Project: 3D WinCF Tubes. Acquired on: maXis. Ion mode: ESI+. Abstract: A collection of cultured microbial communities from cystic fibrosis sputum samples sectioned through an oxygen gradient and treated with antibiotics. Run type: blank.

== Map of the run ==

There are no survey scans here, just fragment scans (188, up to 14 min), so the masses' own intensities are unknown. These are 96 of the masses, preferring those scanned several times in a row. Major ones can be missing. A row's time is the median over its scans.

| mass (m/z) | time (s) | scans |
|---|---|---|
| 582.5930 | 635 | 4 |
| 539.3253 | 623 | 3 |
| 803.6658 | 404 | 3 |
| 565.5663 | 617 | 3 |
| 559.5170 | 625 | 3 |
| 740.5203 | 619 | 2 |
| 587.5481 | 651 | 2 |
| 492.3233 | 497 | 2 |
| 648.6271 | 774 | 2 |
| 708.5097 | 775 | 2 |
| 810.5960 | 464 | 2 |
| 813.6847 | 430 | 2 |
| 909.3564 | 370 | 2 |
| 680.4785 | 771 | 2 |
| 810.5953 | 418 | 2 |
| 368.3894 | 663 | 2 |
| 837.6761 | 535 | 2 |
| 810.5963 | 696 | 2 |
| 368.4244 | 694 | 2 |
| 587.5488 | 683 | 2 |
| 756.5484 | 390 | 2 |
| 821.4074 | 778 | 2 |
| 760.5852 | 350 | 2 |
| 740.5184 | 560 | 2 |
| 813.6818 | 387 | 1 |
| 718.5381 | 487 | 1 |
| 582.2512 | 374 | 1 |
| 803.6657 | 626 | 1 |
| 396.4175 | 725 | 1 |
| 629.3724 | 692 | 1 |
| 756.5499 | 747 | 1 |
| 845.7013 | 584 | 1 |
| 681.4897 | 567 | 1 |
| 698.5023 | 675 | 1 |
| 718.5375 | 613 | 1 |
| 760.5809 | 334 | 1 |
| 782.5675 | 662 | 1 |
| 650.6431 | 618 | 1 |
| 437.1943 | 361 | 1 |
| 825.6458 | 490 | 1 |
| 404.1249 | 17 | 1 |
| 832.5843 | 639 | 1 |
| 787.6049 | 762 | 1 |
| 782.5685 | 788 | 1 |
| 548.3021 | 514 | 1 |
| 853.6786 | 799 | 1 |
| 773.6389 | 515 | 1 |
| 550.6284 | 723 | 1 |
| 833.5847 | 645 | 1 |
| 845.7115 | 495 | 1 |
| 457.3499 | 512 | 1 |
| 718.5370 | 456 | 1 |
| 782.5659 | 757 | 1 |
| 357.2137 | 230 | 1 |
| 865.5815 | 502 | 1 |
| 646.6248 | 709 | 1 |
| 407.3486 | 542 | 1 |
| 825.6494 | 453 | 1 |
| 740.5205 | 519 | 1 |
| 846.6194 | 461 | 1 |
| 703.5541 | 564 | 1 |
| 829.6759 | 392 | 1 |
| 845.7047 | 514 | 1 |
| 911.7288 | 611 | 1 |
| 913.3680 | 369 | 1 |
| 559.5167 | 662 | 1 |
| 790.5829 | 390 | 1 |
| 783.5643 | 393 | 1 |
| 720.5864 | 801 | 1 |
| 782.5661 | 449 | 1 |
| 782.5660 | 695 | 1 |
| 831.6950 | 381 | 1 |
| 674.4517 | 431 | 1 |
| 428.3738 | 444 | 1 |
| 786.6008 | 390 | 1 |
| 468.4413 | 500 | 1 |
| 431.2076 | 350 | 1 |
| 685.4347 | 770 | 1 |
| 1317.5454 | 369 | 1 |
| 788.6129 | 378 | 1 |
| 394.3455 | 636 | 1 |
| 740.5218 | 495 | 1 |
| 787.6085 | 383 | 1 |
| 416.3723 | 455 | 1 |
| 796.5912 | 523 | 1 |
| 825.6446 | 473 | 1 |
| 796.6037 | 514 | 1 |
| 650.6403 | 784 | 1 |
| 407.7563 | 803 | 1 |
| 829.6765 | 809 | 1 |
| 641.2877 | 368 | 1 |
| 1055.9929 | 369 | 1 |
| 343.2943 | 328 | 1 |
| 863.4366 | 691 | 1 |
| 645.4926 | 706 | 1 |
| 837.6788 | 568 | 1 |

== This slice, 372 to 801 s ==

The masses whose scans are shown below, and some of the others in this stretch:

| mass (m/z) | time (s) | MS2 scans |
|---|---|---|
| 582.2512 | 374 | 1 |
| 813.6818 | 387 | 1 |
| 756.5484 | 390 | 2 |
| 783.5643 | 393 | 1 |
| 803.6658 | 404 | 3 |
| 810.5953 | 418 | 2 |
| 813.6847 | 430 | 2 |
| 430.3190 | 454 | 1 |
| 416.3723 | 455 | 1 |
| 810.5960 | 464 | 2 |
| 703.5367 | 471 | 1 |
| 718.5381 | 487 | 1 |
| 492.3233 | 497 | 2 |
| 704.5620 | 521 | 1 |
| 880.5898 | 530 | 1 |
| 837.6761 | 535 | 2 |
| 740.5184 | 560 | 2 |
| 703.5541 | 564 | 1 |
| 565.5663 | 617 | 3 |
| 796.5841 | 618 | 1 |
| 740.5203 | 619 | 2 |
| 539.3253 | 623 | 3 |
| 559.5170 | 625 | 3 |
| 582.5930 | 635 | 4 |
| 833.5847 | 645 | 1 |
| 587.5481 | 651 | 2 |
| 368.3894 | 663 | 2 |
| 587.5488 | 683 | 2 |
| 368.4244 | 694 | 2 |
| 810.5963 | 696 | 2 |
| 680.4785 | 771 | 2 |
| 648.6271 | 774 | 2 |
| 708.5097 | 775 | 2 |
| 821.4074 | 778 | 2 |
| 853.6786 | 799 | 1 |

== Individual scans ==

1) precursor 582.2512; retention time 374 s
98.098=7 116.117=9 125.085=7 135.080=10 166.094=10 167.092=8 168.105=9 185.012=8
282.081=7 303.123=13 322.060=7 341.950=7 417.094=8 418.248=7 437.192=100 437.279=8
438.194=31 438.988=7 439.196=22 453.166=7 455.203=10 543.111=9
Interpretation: By mass alone: 116.117 C5H14N3+. No formula scored well. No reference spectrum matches.

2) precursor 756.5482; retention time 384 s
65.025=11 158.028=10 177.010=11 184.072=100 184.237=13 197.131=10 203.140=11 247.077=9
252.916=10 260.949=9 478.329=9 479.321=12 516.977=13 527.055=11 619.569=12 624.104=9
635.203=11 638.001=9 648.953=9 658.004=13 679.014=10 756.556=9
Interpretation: A weak lead: PC 34:3, C42H78NO8P, [M+H]+. A better scan would help confirm this.
Peak assignments: 247.077 = C17H11O2+; 478.329 = C24H49NO6P+; 619.569 = C40H75O4+; 756.556 = C42H79NO8P+ precursor

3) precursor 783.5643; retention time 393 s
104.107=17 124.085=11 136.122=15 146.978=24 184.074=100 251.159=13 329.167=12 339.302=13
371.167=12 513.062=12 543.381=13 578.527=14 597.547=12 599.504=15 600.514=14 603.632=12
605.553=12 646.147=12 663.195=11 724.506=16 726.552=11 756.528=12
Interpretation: Ion formula probably C43H80N2O8P+.
Peak assignments: 104.107 = C5H14NO+; 251.159 = C10H23N2O5+; 543.381 = C30H56O6P+

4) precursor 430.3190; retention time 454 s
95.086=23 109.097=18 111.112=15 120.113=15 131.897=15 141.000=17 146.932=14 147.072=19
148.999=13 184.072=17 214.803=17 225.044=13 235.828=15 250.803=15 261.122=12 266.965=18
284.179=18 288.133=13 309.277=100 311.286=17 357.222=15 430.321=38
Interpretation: By mass alone: 120.113 C4H14N3O+, 95.086 C7H11+. No formula scored well. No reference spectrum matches.

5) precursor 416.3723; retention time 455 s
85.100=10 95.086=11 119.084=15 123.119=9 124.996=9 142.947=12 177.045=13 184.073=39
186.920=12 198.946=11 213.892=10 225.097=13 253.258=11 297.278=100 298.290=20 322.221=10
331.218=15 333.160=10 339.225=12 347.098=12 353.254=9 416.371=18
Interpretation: By mass alone: 95.086 C7H11+, 85.100 C6H13+. Candidate ion formulas, none certain: C24H50NO4+ 0.36. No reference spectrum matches.

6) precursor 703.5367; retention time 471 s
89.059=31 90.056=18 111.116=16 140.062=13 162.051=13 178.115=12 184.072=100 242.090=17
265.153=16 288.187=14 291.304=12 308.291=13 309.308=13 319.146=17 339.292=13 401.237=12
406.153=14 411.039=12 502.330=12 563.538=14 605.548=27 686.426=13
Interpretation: By mass alone: 111.116 C8H15+, 90.056 C3H8NO2+, 89.059 C4H9O2+. Possible markers: 89.059 (polyethylene glycol unit). Candidate ion formulas, none certain: C38H76N2O7P+ 0.09. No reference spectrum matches.

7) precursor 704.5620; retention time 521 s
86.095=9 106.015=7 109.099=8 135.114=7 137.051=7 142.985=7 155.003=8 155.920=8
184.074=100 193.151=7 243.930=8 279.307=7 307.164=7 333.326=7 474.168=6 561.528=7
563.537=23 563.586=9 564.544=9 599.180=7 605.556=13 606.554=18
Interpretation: Ion formula probably C39H79NO7P+.
Peak assignments: 86.095 = C5H12N+; 307.164 = C14H28O5P+; 563.537 = C37H71O3+; 605.556 = C36H78O4P+; 606.554 = C35H77NO4P+

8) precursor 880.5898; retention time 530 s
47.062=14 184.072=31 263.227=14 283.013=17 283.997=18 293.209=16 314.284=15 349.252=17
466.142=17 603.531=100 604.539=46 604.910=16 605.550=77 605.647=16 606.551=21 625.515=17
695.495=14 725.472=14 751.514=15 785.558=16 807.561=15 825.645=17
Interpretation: Ion formula probably C45H87NO13P+.
Peak assignments: 283.013 = C15H8O4P+; 293.209 = C18H29O3+; 314.284 = C22H36N+; 349.252 = C25H33O+; 603.531 = C39H71O4+; 605.550 = C39H73O4+; 625.515 = C34H74O7P+; 785.558 = C40H82O12P+

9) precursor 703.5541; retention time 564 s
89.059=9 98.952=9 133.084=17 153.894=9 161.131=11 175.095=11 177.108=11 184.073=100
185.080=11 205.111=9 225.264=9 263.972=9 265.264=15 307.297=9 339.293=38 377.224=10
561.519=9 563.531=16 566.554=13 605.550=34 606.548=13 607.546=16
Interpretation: By mass alone: 89.059 C4H9O2+. No formula scored well. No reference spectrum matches.

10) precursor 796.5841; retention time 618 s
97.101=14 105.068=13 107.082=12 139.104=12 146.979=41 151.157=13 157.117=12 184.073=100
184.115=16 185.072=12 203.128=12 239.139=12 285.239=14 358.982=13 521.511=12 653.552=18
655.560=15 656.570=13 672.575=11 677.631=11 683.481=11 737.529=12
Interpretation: Ion formula probably C45H83NO8P+. Likely class: Glycerophospholipids.
Peak assignments: 97.101 = C7H13+; 203.128 = C10H19O4+; 239.139 = C10H24O4P+; 521.511 = C38H65+; 653.552 = C43H73O4+; 655.560 = C43H75O4+; 656.570 = C39H79NO4P+; 683.481 = C42H68O5P+

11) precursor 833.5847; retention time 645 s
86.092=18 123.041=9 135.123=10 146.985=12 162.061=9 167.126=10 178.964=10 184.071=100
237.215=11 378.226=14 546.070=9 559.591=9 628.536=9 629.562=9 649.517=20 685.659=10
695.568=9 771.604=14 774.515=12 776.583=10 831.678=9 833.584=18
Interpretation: Ion formula probably C48H83NO8P+. The selected precursor is its M+1 isotope peak.

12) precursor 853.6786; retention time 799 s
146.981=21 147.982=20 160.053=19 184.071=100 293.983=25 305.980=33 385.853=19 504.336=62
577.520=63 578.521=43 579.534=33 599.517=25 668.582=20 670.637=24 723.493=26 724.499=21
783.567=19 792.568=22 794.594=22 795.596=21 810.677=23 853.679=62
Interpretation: Ion formula probably C47H95N2NaO7P+. This ion alone may not settle the call.
Peak assignments: 146.981 = C2H5NaO4P+; 794.594 = C44H86NNaO7P+; 795.596 = C43H85N2NaO7P+; 853.679 = C47H95N2NaO7P+ precursor

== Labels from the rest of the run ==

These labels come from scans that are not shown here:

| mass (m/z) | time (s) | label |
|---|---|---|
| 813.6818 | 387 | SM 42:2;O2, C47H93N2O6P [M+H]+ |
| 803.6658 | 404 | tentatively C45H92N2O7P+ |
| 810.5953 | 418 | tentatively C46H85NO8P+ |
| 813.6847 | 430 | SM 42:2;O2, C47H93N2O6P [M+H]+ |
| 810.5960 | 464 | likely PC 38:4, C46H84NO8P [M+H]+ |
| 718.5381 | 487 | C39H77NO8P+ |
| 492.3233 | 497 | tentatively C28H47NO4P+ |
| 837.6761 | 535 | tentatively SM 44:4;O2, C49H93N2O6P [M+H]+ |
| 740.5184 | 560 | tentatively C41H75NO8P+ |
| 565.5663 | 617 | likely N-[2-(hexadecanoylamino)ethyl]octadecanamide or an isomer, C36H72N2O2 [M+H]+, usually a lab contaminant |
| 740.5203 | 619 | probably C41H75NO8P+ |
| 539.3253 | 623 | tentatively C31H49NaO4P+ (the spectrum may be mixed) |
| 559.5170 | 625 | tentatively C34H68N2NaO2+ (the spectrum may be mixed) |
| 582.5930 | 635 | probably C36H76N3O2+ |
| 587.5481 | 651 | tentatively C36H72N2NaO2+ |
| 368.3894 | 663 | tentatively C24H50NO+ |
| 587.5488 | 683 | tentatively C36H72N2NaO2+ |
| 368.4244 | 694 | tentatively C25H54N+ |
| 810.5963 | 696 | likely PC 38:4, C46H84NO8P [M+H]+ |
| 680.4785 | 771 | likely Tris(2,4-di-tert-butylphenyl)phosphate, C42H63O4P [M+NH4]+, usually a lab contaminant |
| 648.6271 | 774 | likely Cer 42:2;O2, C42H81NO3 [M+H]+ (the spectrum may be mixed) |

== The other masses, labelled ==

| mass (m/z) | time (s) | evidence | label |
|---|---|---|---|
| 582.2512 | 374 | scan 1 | unknown |
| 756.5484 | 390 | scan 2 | tentatively PC 34:3, C42H78NO8P [M+H]+ |
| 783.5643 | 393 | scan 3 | tentatively C43H80N2O8P+ |
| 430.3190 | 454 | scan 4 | unknown |
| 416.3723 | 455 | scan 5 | unknown |
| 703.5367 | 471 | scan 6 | unknown |
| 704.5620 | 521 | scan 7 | tentatively C39H79NO7P+ |
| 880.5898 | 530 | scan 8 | tentatively C45H87NO13P+ |
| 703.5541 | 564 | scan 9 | unknown |
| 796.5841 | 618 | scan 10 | tentatively C45H83NO8P+ |
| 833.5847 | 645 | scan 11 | perhaps an isotope peak of C48H83NO8P+ |
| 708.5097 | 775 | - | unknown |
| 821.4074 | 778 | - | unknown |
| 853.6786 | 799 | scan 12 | tentatively C47H95N2NaO7P+ |